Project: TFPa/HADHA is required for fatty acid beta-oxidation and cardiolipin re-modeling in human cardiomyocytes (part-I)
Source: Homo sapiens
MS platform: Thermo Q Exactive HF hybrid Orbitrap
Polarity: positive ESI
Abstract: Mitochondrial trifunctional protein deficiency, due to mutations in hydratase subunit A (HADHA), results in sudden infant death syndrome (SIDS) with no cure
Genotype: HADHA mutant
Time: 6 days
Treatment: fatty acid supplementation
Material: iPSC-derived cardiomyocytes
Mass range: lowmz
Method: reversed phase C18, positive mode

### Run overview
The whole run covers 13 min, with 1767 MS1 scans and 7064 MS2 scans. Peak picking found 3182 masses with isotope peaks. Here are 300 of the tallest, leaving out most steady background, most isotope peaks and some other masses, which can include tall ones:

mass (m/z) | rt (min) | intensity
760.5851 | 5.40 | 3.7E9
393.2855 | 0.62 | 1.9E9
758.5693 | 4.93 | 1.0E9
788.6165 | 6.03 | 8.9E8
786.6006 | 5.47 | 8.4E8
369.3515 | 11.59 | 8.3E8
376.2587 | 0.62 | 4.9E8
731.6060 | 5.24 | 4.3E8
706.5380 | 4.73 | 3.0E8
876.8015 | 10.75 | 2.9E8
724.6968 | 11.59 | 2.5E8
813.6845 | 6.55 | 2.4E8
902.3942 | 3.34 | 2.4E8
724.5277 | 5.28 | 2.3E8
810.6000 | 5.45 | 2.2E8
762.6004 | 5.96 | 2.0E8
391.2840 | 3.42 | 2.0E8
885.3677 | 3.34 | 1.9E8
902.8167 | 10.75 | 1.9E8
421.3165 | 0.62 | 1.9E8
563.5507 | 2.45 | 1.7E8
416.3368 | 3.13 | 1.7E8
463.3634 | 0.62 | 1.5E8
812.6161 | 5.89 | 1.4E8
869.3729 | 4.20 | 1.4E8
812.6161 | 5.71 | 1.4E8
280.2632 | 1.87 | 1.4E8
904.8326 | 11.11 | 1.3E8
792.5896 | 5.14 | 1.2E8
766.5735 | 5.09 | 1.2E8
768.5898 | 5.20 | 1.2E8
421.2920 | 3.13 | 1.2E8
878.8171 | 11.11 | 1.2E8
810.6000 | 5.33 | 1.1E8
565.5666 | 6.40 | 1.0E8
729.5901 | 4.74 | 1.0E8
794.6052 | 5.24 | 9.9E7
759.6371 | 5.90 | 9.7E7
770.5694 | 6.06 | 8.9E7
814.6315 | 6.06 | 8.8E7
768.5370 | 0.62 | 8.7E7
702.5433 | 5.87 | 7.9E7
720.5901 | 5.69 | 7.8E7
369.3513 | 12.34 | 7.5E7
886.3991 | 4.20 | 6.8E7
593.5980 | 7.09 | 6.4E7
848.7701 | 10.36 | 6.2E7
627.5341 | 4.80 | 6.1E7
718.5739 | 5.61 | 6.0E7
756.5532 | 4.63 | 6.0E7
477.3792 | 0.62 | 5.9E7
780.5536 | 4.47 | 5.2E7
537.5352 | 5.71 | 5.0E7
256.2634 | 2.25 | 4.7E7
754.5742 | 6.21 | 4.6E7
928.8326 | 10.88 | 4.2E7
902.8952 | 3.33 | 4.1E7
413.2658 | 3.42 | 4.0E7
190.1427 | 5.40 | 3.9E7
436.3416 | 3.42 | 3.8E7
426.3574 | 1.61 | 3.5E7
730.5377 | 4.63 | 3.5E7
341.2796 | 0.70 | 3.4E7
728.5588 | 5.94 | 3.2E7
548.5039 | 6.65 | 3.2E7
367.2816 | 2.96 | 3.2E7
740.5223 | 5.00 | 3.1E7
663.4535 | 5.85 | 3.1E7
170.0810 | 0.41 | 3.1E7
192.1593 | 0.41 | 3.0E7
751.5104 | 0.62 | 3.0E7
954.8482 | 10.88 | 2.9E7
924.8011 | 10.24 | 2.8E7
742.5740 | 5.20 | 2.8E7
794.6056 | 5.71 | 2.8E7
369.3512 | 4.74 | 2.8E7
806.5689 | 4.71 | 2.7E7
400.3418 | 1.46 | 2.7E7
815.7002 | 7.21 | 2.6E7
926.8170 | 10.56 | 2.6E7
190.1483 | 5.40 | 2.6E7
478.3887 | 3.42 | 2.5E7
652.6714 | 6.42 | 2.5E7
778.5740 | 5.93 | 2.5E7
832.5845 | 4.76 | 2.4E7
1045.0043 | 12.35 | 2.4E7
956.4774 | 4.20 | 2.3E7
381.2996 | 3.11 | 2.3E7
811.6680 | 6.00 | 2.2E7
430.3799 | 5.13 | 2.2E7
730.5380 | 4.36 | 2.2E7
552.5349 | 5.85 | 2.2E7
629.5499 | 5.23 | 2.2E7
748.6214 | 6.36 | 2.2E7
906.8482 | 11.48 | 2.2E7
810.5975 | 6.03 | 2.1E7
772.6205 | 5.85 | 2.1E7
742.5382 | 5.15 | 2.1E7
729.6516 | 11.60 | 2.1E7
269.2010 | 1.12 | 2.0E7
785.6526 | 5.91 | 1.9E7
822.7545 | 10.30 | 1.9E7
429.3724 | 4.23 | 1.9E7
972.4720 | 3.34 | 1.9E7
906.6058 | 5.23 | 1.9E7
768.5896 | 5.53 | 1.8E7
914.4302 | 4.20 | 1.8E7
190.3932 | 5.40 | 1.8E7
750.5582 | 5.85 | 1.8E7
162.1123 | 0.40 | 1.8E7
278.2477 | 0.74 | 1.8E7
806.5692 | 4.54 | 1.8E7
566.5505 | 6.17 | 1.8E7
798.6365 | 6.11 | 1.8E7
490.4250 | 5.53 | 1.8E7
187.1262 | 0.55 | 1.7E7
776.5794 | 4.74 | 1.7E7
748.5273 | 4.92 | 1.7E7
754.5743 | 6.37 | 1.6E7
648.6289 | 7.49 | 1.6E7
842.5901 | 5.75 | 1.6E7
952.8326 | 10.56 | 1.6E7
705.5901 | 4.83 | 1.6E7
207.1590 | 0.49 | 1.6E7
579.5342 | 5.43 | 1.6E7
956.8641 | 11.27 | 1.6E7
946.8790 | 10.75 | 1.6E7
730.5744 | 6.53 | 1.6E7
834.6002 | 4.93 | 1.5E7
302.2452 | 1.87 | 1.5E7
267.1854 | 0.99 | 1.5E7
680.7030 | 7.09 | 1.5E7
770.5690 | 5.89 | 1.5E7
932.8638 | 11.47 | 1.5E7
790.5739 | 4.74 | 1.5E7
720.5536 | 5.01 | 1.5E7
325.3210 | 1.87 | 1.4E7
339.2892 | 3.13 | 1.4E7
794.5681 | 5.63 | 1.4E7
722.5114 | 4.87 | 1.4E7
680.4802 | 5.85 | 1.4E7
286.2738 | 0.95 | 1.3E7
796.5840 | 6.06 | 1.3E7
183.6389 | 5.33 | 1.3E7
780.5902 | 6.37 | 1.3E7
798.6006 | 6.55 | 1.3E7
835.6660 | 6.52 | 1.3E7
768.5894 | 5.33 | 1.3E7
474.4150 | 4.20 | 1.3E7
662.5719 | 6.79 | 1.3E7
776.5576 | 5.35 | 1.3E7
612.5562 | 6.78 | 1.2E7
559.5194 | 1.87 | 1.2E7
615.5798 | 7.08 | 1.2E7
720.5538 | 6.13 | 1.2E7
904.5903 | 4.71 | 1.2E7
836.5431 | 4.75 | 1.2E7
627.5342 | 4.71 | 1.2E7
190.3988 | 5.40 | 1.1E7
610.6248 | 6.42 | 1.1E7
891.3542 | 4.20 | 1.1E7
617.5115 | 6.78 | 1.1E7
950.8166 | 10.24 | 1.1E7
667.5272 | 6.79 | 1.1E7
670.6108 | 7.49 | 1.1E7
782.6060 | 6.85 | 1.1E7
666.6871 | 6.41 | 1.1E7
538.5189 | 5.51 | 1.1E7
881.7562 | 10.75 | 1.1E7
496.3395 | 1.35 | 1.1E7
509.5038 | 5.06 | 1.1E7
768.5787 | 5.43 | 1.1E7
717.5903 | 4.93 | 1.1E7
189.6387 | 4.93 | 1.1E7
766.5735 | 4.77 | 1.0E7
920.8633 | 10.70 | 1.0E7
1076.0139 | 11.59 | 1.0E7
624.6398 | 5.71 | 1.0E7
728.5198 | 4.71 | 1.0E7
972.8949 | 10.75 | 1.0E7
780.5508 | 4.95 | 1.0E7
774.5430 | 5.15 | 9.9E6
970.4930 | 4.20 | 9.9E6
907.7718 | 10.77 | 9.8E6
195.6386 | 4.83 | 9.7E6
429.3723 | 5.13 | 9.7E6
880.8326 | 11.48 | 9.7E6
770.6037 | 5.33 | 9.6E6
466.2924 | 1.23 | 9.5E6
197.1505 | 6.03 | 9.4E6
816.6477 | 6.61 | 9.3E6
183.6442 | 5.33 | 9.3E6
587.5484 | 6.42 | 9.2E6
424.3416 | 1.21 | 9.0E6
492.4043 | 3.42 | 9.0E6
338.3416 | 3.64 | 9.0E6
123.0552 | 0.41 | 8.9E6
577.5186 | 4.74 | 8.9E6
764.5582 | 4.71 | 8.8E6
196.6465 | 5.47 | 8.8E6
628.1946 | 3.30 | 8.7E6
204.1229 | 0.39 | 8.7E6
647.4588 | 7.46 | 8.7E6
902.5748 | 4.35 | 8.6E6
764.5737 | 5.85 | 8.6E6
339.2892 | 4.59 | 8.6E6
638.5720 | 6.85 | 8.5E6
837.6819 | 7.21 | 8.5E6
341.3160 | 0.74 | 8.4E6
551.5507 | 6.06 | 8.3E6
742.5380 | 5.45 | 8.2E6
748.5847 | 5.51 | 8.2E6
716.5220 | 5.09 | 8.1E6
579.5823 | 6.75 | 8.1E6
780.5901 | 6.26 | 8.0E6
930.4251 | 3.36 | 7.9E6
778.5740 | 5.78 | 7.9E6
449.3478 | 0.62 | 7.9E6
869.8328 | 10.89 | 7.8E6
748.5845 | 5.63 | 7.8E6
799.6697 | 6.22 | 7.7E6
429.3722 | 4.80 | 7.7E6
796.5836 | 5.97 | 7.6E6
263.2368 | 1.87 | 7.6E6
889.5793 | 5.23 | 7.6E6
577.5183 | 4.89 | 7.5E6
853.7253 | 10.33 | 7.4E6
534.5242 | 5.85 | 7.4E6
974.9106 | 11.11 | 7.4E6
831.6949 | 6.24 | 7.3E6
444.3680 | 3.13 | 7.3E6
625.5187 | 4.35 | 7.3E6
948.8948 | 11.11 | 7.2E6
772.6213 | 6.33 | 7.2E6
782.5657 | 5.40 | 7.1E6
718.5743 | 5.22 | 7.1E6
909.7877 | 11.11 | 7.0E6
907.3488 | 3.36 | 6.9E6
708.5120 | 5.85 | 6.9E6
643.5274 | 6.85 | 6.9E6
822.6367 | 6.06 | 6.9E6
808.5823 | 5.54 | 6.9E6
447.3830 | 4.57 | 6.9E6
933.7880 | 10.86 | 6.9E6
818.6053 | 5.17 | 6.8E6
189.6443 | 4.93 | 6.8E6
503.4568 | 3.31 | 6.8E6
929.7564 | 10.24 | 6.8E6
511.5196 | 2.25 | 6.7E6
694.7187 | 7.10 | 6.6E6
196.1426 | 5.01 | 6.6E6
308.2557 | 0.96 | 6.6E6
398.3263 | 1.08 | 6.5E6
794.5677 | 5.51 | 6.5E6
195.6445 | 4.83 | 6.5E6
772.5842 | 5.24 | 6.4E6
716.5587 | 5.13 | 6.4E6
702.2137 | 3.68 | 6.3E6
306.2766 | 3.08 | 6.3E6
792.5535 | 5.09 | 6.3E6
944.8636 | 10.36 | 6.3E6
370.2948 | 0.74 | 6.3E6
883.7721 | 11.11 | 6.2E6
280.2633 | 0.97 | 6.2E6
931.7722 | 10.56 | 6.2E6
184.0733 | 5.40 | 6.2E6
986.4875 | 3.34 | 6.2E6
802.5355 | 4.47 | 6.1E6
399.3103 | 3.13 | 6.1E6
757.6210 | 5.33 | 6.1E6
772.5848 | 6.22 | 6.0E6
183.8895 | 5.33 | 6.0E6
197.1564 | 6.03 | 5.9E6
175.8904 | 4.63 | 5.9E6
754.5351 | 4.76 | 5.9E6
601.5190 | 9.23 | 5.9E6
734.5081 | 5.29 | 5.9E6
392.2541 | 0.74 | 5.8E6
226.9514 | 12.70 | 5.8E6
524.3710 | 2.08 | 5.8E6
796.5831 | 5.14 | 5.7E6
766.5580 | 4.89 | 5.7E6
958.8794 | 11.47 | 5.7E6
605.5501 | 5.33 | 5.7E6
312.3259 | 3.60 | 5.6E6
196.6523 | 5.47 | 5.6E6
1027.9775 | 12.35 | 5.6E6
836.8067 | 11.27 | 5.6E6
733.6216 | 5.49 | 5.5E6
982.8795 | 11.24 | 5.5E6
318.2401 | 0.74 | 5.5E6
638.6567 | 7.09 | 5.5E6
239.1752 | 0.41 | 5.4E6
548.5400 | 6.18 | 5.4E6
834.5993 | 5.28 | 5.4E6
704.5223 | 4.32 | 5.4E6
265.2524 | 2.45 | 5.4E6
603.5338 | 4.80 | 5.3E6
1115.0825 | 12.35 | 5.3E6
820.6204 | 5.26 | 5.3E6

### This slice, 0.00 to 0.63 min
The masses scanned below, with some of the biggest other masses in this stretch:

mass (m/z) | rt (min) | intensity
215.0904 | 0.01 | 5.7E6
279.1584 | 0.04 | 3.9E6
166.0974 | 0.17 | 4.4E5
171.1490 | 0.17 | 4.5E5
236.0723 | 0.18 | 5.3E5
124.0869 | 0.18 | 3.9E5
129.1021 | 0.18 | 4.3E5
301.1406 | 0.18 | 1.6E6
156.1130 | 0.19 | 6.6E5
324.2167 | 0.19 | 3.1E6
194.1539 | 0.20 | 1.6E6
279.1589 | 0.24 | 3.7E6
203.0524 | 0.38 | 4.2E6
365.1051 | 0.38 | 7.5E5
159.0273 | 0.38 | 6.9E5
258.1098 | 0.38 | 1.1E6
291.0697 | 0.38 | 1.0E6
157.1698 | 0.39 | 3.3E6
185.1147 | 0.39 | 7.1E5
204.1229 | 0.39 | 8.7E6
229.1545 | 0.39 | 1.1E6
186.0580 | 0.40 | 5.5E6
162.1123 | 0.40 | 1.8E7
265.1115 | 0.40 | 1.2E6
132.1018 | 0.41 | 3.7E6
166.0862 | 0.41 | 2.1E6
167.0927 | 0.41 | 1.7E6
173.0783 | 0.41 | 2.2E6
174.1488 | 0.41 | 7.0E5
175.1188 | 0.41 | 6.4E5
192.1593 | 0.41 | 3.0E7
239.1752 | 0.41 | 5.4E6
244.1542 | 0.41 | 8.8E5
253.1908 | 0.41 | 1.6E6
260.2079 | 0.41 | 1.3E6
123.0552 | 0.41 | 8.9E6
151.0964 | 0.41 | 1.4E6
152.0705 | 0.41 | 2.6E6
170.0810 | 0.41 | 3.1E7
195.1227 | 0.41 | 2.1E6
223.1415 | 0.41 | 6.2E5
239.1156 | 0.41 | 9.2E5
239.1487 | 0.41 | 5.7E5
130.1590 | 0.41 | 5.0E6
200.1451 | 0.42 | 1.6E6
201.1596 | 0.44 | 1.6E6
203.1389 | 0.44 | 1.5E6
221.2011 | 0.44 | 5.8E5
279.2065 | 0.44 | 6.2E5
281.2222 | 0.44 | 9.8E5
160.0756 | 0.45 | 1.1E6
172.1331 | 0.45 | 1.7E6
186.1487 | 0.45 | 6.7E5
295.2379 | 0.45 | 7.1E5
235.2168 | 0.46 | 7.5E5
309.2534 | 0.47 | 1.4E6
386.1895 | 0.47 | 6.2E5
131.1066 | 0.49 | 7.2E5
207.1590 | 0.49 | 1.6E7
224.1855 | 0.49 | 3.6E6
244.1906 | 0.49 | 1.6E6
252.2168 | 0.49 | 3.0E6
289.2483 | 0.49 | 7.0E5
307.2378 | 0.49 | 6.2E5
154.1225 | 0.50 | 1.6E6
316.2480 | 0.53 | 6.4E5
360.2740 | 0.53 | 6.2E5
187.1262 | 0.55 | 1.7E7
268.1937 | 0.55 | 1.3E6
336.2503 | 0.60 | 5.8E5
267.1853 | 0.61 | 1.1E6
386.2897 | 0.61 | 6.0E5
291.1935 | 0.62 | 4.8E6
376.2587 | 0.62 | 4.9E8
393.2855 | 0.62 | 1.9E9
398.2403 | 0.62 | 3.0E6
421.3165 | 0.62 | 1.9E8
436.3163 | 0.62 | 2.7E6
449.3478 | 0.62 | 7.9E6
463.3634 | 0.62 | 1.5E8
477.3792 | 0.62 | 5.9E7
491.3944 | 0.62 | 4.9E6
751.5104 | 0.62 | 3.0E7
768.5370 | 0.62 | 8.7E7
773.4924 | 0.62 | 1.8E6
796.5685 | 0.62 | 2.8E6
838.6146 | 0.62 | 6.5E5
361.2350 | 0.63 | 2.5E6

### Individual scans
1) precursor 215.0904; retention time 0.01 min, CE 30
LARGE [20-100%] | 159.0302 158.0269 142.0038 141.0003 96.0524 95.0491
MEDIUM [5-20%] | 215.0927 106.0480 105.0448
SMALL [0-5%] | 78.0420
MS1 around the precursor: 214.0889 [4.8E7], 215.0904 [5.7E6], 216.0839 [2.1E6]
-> Small ions: 105.0448 C6H5N2+, 95.0491 C6H7O+.

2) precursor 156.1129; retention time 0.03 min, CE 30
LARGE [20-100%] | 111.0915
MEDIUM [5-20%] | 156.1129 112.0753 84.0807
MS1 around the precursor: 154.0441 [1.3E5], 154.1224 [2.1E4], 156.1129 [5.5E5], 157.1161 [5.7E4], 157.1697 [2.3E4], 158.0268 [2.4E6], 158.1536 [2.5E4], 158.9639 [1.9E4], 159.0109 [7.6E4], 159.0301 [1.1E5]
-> Likely formula C7H13N3O ([M+H]+, ion C7H14N3O+). Estimated probability 0.71. Class: Carboxylic acids and derivatives.
Peaks:
84.0807 C5H10N+ loss of C2H4N2O
111.0915 C6H11N2+ loss of CH3NO
112.0753 C6H10NO+ loss of CH4N2
156.1129 C7H14N3O+ (precursor)

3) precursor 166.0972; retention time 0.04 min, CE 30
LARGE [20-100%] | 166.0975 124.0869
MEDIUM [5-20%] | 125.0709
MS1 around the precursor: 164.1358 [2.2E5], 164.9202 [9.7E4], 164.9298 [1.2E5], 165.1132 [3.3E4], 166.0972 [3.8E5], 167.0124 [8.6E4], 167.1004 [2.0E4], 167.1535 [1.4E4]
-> Ion formula probably C8H12N3O+. Estimated probability 0.56.
Peaks:
124.0869 C6H10N3+ loss of C2H2O
125.0709 C6H9N2O+ loss of C2H3N
166.0975 C8H12N3O+ (precursor)

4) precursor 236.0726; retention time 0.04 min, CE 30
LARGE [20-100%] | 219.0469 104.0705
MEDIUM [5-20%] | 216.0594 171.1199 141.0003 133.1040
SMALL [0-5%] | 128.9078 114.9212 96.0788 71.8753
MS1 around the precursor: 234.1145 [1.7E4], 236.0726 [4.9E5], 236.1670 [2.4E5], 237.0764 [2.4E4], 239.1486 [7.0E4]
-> Mass differences fit NH3 to 219.0469. Small ions: 104.0705 C4H10NO2+.

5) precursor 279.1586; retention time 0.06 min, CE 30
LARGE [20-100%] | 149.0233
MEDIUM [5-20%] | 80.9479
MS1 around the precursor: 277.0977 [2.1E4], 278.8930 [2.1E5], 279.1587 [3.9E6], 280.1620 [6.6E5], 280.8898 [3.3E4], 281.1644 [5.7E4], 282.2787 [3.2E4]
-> Likely formula C16H22O4 ([M+H]+, ion C16H23O4+). Estimated probability 0.72. Class: Benzene and substituted derivatives.
Ranked candidates for C16H22O4 [M+H]+:
Dibutyl phthalate, CCCCOC(=O)c1ccccc1C(=O)OCCCC, p=0.44
Diisobutyl phthalate, CC(C)COC(=O)c1ccccc1C(=O)OCC(C)C, p=0.06
Octyl hydrogen phthalate, CCCCCCCCOC(=O)c1ccccc1C(=O)O, p=0.05
something else, p=0.45
Peaks:
149.0233 C8H5O3+

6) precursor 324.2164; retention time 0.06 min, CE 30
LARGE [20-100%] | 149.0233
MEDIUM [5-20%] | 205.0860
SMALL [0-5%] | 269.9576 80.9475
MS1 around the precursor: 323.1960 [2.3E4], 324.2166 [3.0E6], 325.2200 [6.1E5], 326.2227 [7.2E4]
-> Likely formula C18H26O4 ([M+NH4]+, ion C18H30NO4+). Estimated probability 0.98. Class: Benzene and substituted derivatives.
Ranked candidates for C18H26O4 [M+NH4]+:
1-O-butyl 2-O-hexyl benzene-1,2-dicarboxylate, CCCCCCOC(=O)c1ccccc1C(=O)OCCCC, p=0.12
something else, p=0.88
Peaks:
149.0233 C8H5O3+

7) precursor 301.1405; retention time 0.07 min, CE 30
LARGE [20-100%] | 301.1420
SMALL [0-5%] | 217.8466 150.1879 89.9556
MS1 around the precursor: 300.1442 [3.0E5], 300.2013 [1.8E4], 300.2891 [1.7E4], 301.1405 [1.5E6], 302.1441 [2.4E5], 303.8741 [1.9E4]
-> The ion is C16H22NaO4+. Another ion of the same compound would help confirm this.

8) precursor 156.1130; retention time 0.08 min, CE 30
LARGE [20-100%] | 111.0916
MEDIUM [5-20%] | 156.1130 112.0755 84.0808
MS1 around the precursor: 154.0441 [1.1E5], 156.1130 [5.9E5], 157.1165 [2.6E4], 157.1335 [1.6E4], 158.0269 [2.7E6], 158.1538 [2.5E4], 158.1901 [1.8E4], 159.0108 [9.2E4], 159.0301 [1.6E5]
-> Likely formula C7H13N3O ([M+H]+, ion C7H14N3O+). Estimated probability 0.71. Class: Carboxylic acids and derivatives.
Peaks:
84.0808 C5H10N+ loss of C2H4N2O
111.0916 C6H11N2+ loss of CH3NO
112.0755 C6H10NO+ loss of CH4N2
156.1130 C7H14N3O+ (precursor)

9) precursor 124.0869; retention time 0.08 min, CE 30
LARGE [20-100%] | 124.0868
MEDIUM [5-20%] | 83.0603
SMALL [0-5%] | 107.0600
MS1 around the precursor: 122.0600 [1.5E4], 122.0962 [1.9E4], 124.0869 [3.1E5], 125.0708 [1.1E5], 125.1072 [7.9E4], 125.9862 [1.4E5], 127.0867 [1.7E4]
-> The ion is C6H10N3+. A better scan would help confirm this. Estimated probability 0.98.
Peaks:
83.0603 C4H7N2+ loss of C2H3N
107.0600 C6H7N2+ loss of NH3
124.0868 C6H10N3+ (precursor)

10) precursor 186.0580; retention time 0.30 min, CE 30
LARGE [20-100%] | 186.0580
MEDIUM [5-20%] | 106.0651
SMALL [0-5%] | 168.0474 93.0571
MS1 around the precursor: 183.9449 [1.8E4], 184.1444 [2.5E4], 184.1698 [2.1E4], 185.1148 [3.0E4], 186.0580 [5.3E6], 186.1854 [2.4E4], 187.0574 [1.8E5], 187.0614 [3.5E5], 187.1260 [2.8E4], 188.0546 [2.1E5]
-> Ion formula probably C8H12NO2S+. This spectrum alone may not be enough to confirm it. Estimated probability 0.66.
Peaks:
93.0571 C6H7N+•
106.0651 C7H8N+ loss of CH4O2S
168.0474 C8H10NOS+ loss of H2O
186.0580 C8H12NO2S+ (precursor)

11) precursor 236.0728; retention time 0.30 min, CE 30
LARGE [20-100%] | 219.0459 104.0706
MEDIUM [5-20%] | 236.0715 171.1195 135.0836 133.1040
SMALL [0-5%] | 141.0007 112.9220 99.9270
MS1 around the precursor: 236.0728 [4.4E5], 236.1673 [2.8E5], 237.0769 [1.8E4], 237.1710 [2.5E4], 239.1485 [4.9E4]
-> Mass differences fit NH3 to 219.0459. Small ions: 104.0706 C4H10NO2+.

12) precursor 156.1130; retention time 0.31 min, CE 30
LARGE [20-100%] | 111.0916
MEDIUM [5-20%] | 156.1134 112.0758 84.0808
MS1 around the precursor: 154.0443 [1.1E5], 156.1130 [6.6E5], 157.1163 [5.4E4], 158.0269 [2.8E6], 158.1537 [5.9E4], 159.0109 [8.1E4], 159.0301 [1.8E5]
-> Likely formula C7H13N3O ([M+H]+, ion C7H14N3O+). Estimated probability 0.71. Class: Carboxylic acids and derivatives.
Peaks:
84.0808 C5H10N+ loss of C2H4N2O
111.0916 C6H11N2+ loss of CH3NO
112.0758 C6H10NO+ loss of CH4N2
156.1134 C7H14N3O+ (precursor)

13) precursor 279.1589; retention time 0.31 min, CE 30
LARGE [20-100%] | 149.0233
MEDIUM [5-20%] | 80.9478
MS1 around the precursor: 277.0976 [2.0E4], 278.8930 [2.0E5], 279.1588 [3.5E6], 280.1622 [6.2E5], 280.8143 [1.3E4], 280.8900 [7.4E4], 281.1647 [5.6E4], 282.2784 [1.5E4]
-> Likely formula C16H22O4 ([M+H]+, ion C16H23O4+). Estimated probability 0.77. Class: Benzene and substituted derivatives.
Ranked candidates for C16H22O4 [M+H]+:
Dibutyl phthalate, CCCCOC(=O)c1ccccc1C(=O)OCCCC, p=0.38
Diisobutyl phthalate, CC(C)COC(=O)c1ccccc1C(=O)OCC(C)C, p=0.05
Octyl hydrogen phthalate, CCCCCCCCOC(=O)c1ccccc1C(=O)O, p=0.04
something else, p=0.53
Peaks:
149.0233 C8H5O3+

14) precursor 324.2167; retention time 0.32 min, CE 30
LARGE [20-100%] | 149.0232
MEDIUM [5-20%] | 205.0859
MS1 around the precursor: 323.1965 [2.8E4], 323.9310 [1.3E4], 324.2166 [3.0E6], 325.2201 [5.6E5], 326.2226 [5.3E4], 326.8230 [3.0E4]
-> Likely formula C18H26O4 ([M+NH4]+, ion C18H30NO4+). Estimated probability 0.98. Class: Benzene and substituted derivatives.
Ranked candidates for C18H26O4 [M+NH4]+:
1-O-butyl 2-O-hexyl benzene-1,2-dicarboxylate, CCCCCCOC(=O)c1ccccc1C(=O)OCCCC, p=0.12
something else, p=0.88
Peaks:
149.0232 C8H5O3+

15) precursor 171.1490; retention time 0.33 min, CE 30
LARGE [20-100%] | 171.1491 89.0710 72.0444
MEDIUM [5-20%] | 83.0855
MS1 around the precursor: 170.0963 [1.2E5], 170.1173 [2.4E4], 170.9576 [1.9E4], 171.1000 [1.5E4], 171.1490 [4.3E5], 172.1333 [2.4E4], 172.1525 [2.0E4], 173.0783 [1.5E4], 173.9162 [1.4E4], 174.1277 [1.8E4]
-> Likely formula C9H18N2O ([M+H]+, ion C9H19N2O+). Estimated probability 0.90.
Ranked candidates for C9H18N2O [M+H]+:
3-Cyclohexyl-1,1-dimethylurea, CN(C)C(=O)NC1CCCCC1, p=0.23
something else, p=0.77
Peaks:
72.0444 C3H6NO+ loss of C6H13N
83.0855 C6H11+ loss of C3H8N2O
89.0710 C3H9N2O+ loss of C6H10
171.1491 C9H19N2O+ (precursor)

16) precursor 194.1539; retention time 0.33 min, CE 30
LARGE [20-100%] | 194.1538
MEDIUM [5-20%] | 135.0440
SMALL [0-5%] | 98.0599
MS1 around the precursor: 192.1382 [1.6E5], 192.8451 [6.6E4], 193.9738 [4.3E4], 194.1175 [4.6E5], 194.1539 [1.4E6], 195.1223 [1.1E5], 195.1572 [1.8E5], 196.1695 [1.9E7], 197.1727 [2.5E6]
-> The ion is C12H20NO+. Another ion of the same compound would help confirm this.

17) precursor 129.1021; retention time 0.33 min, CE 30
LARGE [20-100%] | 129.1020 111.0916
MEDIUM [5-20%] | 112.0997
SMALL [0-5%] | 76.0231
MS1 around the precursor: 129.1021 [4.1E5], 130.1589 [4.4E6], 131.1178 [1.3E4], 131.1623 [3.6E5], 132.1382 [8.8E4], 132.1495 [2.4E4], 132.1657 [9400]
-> Likely formula C6H12N2O ([M+H]+, ion C6H13N2O+). Estimated probability 0.77.
Ranked candidates for C6H12N2O [M+H]+:
N-(3,4,5,6-tetrahydro-2H-azepin-7-yl)hydroxylamine, ONC1=NCCCCC1, p=0.27
something else, p=0.73
Peaks:
111.0916 C6H11N2+ loss of H2O
129.1020 C6H13N2O+ (precursor)

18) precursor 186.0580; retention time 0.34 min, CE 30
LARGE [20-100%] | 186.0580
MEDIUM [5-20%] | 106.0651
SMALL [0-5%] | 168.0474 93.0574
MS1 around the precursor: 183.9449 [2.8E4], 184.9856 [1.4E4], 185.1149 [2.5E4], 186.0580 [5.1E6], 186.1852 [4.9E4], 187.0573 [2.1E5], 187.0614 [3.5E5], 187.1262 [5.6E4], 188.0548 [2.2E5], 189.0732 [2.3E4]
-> Ion formula probably C8H12NO2S+. This spectrum alone may not be enough to confirm it. Estimated probability 0.59.
Peaks:
93.0574 C6H7N+•
106.0651 C7H8N+ loss of CH4O2S
168.0474 C8H10NOS+ loss of H2O
186.0580 C8H12NO2S+ (precursor)

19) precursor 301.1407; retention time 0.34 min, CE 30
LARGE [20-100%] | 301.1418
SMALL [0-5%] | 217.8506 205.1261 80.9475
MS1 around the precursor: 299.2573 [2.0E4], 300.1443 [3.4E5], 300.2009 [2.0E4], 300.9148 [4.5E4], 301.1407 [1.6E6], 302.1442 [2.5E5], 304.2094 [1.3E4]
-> Ion formula probably C16H22NaO4+.

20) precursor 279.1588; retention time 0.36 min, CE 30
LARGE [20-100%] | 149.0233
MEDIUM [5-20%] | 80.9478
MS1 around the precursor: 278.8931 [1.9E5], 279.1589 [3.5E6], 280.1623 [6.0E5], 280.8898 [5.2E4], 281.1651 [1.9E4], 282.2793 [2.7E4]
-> Likely formula C16H22O4 ([M+H]+, ion C16H23O4+). Estimated probability 0.77. Class: Benzene and substituted derivatives.
Ranked candidates for C16H22O4 [M+H]+:
Dibutyl phthalate, CCCCOC(=O)c1ccccc1C(=O)OCCCC, p=0.38
Octyl hydrogen phthalate, CCCCCCCCOC(=O)c1ccccc1C(=O)O, p=0.03
something else, p=0.59
Peaks:
149.0233 C8H5O3+

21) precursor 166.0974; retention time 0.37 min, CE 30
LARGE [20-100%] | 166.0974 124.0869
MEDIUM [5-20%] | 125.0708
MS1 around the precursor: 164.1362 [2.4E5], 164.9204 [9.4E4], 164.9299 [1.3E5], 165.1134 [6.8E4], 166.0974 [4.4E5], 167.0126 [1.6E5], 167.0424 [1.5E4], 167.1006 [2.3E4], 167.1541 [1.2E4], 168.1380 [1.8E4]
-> Likely formula C8H11N3O ([M+H]+, ion C8H12N3O+). Estimated probability 0.86.
Peaks:
124.0869 C6H10N3+ loss of C2H2O
125.0708 C6H9N2O+ loss of C2H3N
166.0974 C8H12N3O+ (precursor)

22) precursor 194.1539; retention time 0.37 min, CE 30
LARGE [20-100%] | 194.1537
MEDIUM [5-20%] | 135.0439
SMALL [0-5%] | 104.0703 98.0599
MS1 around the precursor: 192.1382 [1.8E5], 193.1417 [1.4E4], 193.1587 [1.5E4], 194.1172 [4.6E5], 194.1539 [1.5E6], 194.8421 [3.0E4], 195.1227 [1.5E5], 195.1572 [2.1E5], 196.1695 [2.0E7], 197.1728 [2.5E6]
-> The ion is C12H20NO+. Another ion of the same compound would help confirm this.

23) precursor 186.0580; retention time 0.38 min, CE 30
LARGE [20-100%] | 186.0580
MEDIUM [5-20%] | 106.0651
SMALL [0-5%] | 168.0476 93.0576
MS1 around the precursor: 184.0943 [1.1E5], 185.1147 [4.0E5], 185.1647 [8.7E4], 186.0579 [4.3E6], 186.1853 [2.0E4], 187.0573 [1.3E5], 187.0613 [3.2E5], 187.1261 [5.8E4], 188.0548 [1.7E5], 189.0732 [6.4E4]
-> Ion formula probably C8H12NO2S+. This spectrum alone may not be enough to confirm it. Estimated probability 0.63.
Peaks:
93.0576 C6H7N+•
106.0651 C7H8N+ loss of CH4O2S
168.0476 C8H10NOS+ loss of H2O
186.0580 C8H12NO2S+ (precursor)

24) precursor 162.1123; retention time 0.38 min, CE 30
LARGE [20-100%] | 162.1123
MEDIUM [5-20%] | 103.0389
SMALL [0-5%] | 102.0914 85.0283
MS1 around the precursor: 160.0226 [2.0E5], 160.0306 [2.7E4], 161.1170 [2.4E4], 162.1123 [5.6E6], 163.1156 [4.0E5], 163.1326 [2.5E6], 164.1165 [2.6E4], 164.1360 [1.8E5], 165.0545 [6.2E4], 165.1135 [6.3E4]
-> The ion is C7H16NO3+. Estimated probability 1.00.
Peaks:
85.0283 C4H5O2+
102.0914 C5H12NO+ loss of C2H4O2
103.0389 C4H7O3+ loss of C3H9N
162.1123 C7H16NO3+ (precursor)

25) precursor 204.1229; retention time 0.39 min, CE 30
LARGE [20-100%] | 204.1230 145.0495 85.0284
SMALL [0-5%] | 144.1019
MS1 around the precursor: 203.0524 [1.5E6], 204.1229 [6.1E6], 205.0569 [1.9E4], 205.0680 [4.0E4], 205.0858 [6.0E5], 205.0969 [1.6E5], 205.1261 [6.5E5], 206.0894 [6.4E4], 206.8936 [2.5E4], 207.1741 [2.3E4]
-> The ion is C9H18NO4+. Estimated probability 1.00. Class: Carboxylic acids and derivatives.
Peaks:
85.0284 C4H5O2+
144.1019 C7H14NO2+ loss of C2H4O2
145.0495 C6H9O4+ loss of C3H9N
204.1230 C9H18NO4+ (precursor)

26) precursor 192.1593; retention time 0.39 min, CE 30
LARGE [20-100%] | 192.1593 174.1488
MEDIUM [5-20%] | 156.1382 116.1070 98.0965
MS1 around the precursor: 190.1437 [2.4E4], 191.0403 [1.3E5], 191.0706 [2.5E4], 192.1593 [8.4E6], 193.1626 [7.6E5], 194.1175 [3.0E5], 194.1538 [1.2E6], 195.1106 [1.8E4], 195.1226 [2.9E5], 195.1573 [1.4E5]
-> C9H21NO3, seen as [M+H]+. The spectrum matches Triisopropanolamine, CC(O)CN(CC(C)O)CC(C)O (MSI level 2).
Peaks:
98.0965 C6H12N+
116.1070 C6H14NO+ loss of C3H8O2
156.1382 C9H18NO+ loss of 2 H2O
174.1488 C9H20NO2+ loss of H2O
192.1593 C9H22NO3+ (precursor)

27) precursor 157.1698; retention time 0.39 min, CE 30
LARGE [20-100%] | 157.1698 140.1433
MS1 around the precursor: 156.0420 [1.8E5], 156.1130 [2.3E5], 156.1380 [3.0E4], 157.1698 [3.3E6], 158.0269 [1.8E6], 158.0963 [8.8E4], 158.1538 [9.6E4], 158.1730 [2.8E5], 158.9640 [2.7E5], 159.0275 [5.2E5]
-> Likely formula C9H20N2 ([M+H]+, ion C9H21N2+). Estimated probability 0.99.
Ranked candidates for C9H20N2 [M+H]+:
4-Amino-2,2,6,6-tetramethylpyridine, CC1(C)CC(N)CC(C)(C)N1, p=0.16
something else, p=0.84
Peaks:
140.1433 C9H18N+ loss of NH3
157.1698 C9H21N2+ (precursor)

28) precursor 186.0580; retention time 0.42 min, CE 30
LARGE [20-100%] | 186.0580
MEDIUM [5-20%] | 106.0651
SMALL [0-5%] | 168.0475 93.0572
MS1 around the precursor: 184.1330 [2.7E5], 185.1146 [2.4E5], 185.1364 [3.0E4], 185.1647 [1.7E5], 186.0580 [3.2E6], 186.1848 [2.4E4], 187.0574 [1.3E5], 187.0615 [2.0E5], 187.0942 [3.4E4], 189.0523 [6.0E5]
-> Ion formula probably C8H12NO2S+. This spectrum alone may not be enough to confirm it. Estimated probability 0.59.
Peaks:
93.0572 C6H7N+•
106.0651 C7H8N+ loss of CH4O2S
168.0475 C8H10NOS+ loss of H2O
186.0580 C8H12NO2S+ (precursor)

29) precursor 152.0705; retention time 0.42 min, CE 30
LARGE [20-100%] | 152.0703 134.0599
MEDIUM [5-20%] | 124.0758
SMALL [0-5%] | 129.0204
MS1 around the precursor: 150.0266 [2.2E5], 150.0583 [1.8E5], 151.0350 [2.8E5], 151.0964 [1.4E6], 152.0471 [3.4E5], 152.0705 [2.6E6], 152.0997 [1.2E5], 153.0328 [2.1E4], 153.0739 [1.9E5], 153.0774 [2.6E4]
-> The ion is C8H10NO2+. Estimated probability 1.00.
Peaks:
124.0758 C7H10NO+ loss of CO
134.0599 C8H8NO+ loss of H2O
152.0703 C8H10NO2+ (precursor)

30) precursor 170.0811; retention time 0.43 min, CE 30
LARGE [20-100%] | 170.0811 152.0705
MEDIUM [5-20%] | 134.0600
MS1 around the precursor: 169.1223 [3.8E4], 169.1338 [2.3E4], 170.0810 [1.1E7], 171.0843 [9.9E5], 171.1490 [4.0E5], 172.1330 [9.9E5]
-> Best structure, with high confidence: pyridoxine, Cc1ncc(CO)c(CO)c1O (C8H11NO3, [M+H]+). Estimated probability 0.91. Class: Pyridines and derivatives.
Ranked candidates for C8H11NO3 [M+H]+:
pyridoxine, Cc1ncc(CO)c(CO)c1O, p=0.91
something else, p=0.09
Peaks:
134.0600 C8H8NO+ loss of 2 H2O
152.0705 C8H10NO2+ loss of H2O
170.0811 C8H12NO3+ (precursor)

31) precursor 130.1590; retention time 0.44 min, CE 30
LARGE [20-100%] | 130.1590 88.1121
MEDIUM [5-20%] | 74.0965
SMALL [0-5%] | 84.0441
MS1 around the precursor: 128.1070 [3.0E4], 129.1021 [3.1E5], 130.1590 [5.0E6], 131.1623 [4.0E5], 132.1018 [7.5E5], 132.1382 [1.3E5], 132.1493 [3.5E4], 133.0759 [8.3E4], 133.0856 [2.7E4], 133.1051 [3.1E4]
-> The ion is C8H20N+. Estimated probability 1.00. Class: Organonitrogen compounds.
Peaks:
74.0965 C4H12N+ loss of C4H8
88.1121 C5H14N+ loss of C3H6
130.1590 C8H20N+ (precursor)

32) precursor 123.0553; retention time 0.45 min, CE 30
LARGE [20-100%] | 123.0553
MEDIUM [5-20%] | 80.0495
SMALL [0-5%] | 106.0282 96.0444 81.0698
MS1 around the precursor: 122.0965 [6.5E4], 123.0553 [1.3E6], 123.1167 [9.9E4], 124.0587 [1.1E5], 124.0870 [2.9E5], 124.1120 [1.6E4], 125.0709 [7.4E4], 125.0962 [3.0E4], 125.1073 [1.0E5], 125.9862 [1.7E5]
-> [M+H]+ of C6H6N2O, probably Nicotinamide, NC(=O)c1cccnc1. Estimated probability 0.89. Class: Pyridines and derivatives.
Ranked candidates for C6H6N2O [M+H]+:
Nicotinamide, NC(=O)c1cccnc1, p=0.89
Isonicotinamide, NC(=O)c1ccncc1, p=0.05
something else, p=0.06
Peaks:
80.0495 C5H6N+ loss of HNCO
96.0444 C5H6NO+ loss of HCN
106.0282 C6H4NO+ loss of NH3
123.0553 C6H7N2O+ (precursor)

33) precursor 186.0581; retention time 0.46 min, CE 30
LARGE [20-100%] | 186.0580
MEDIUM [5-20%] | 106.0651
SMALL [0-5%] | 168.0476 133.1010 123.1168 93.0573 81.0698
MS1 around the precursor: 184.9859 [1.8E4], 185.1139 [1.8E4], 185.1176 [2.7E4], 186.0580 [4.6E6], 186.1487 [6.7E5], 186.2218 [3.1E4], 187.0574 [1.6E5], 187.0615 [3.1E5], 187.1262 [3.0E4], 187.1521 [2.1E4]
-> Ion formula probably C8H12NO2S+. This spectrum alone may not be enough to confirm it. Estimated probability 0.81.
Peaks:
81.0698 C6H9+
93.0573 C6H7N+•
106.0651 C7H8N+ loss of CH4O2S
168.0476 C8H10NOS+ loss of H2O
186.0580 C8H12NO2S+ (precursor)

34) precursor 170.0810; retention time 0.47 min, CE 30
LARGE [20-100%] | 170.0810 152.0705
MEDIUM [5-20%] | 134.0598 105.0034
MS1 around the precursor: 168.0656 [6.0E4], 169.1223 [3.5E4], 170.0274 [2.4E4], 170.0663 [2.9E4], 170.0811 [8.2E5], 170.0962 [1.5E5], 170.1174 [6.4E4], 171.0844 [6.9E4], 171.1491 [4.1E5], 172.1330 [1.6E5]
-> [M+H]+ of C8H11NO3, probably pyridoxine, Cc1ncc(CO)c(CO)c1O. Estimated probability 0.89. Class: Pyridines and derivatives.
Ranked candidates for C8H11NO3 [M+H]+:
pyridoxine, Cc1ncc(CO)c(CO)c1O, p=0.89
something else, p=0.11
Peaks:
134.0598 C8H8NO+ loss of 2 H2O
152.0705 C8H10NO2+ loss of H2O
170.0810 C8H12NO3+ (precursor)

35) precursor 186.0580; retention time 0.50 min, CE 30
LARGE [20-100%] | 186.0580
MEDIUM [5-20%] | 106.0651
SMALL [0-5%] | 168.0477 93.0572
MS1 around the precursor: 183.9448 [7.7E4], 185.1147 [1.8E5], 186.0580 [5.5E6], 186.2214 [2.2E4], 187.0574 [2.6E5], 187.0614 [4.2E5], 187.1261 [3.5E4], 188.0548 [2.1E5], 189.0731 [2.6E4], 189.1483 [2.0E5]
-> Ion formula probably C8H12NO2S+. This spectrum alone may not be enough to confirm it. Estimated probability 0.67.
Peaks:
93.0572 C6H7N+•
106.0651 C7H8N+ loss of CH4O2S
168.0477 C8H10NOS+ loss of H2O
186.0580 C8H12NO2S+ (precursor)

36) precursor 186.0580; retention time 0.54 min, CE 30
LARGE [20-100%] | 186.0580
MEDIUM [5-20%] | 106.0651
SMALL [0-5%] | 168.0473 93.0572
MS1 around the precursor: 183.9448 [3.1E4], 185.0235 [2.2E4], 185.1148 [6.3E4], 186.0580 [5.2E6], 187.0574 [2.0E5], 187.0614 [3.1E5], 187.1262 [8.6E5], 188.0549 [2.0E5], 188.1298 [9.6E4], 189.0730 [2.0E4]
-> Ion formula probably C8H12NO2S+. This spectrum alone may not be enough to confirm it. Estimated probability 0.58.
Peaks:
93.0572 C6H7N+•
106.0651 C7H8N+ loss of CH4O2S
168.0473 C8H10NOS+ loss of H2O
186.0580 C8H12NO2S+ (precursor)

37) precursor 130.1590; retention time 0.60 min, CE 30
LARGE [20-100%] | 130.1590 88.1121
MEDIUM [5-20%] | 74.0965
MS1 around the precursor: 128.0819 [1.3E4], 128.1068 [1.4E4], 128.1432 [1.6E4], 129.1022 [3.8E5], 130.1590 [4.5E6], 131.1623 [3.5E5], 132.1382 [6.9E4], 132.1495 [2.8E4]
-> The ion is C8H20N+. Estimated probability 1.00. Class: Organonitrogen compounds.
Peaks:
74.0965 C4H12N+ loss of C4H8
88.1121 C5H14N+ loss of C3H6
130.1590 C8H20N+ (precursor)

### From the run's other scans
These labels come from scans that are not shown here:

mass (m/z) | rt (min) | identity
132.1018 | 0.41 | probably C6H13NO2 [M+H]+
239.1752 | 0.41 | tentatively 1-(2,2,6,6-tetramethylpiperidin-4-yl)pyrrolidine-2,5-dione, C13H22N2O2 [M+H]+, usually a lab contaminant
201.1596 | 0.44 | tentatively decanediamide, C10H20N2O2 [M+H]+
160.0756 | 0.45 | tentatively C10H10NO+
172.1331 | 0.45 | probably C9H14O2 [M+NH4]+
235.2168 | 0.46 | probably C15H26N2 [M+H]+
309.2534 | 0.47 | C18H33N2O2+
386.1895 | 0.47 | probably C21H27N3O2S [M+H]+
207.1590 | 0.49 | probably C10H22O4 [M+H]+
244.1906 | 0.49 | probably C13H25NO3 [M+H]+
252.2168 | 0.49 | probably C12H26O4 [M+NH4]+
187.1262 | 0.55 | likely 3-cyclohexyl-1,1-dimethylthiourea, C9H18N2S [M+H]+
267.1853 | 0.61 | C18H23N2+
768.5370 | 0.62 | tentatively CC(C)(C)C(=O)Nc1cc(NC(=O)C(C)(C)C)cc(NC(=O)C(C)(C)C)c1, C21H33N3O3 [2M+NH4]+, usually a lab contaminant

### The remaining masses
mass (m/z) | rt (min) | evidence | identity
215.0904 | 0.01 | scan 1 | unlabelled
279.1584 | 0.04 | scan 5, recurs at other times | probably C16H22O4 [M+H]+ (perhaps background, or a peak's tail)
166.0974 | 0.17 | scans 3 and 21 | probably C8H11N3O [M+H]+
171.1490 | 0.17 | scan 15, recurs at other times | probably C9H18N2O [M+H]+ (perhaps background, or a peak's tail)
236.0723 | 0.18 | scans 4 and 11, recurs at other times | unlabelled (perhaps background, or a peak's tail)
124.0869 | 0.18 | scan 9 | probably C6H10N3+
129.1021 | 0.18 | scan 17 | probably C6H12N2O [M+H]+
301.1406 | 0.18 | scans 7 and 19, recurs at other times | probably C16H22NaO4+ (perhaps background, or a peak's tail)
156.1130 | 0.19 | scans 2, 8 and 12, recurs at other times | probably C7H13N3O [M+H]+ (perhaps background, or a peak's tail)
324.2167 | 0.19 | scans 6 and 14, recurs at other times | probably C18H26O4 [M+NH4]+ (perhaps background, or a peak's tail)
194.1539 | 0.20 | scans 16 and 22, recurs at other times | probably C12H20NO+ (perhaps background, or a peak's tail)
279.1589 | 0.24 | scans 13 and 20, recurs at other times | probably C16H22O4 [M+H]+ (perhaps background, or a peak's tail)
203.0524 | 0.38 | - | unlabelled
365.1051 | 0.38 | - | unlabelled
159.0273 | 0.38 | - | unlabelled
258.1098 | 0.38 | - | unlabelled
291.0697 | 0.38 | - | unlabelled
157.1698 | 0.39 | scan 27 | probably C9H20N2 [M+H]+
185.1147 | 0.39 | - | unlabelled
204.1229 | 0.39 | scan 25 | C9H18NO4+
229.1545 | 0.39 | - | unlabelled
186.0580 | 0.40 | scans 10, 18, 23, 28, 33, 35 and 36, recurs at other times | tentatively C8H12NO2S+ (perhaps background, or a peak's tail)
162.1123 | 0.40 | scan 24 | C7H16NO3+
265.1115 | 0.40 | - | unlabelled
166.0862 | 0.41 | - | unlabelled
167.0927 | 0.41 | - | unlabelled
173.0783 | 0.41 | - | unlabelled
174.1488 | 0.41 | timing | probably [M+H-H2O]+ of the molecule that gives 192.1593 (putatively Triisopropanolamine), usually a lab contaminant
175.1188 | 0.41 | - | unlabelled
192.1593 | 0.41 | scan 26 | putatively Triisopropanolamine, C9H21NO3 [M+H]+, usually a lab contaminant
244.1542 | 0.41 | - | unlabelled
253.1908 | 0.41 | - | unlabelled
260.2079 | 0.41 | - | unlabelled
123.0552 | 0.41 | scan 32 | likely Nicotinamide, C6H6N2O [M+H]+
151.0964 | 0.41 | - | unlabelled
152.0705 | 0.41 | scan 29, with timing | probably [M+H-H2O]+ of the molecule that gives 170.0810 (pyridoxine)
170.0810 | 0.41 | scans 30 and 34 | pyridoxine, C8H11NO3 [M+H]+
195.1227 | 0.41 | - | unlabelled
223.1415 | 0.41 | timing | probably [M+Na]+ of the molecule that gives 201.1596 (tentatively decanediamide)
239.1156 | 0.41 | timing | probably [M+K]+ of the molecule that gives 201.1596 (tentatively decanediamide)
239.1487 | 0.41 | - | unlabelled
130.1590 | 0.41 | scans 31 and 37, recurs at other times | C8H20N+ (perhaps background, or a peak's tail)
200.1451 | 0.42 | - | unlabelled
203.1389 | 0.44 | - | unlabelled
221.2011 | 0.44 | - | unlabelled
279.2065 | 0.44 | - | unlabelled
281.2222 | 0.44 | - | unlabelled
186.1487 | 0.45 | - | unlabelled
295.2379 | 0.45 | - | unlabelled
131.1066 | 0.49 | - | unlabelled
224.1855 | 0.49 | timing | probably [M+NH4]+ of the molecule that gives 207.1590 (C10H22O4)
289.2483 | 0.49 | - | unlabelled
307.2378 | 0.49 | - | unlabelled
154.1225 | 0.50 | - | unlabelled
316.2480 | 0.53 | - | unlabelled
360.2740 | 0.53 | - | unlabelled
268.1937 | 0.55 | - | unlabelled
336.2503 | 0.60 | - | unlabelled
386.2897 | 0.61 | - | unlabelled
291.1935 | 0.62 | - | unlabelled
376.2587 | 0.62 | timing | probably [M+H]+ of the molecule that gives 768.5370 (C21H33N3O3), usually a lab contaminant
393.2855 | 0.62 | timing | probably [M+NH4]+ of the molecule that gives 768.5370 (C21H33N3O3), usually a lab contaminant
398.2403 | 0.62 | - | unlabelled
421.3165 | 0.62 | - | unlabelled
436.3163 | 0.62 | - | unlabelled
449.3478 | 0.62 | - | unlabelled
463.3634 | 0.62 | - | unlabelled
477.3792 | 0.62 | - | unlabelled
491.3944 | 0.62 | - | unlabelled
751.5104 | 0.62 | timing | probably [2M+H]+ of the molecule that gives 768.5370 (C21H33N3O3), usually a lab contaminant
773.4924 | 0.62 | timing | probably [2M+Na]+ of the molecule that gives 768.5370 (C21H33N3O3), usually a lab contaminant
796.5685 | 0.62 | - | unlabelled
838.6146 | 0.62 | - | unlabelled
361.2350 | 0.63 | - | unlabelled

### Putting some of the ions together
- At 0.41 min, 2 masses probably come from one molecule, putatively Triisopropanolamine (C9H21NO3), usually a lab contaminant: 192.1593 [M+H]+ and 174.1488 [M+H-H2O]+.
- At 0.41 min, 2 masses probably come from one molecule, pyridoxine (C8H11NO3): 170.0810 [M+H]+ and 152.0705 [M+H-H2O]+.
- At 0.44 min, 3 masses probably come from one molecule, tentatively decanediamide (C10H20N2O2): 201.1596 [M+H]+, 223.1415 [M+Na]+ and 239.1156 [M+K]+.
- At 0.49 min, 2 masses probably come from one molecule, C10H22O4: 207.1590 [M+H]+ and 224.1855 [M+NH4]+.
- At 0.62 min, 5 masses probably come from one molecule, tentatively CC(C)(C)C(=O)Nc1cc(NC(=O)C(C)(C)C)cc(NC(=O)C(C)(C)C)c1 (C21H33N3O3), usually a lab contaminant: 768.5370 [2M+NH4]+, 376.2587 [M+H]+, 393.2855 [M+NH4]+, 751.5104 [2M+H]+ and 773.4924 [2M+Na]+.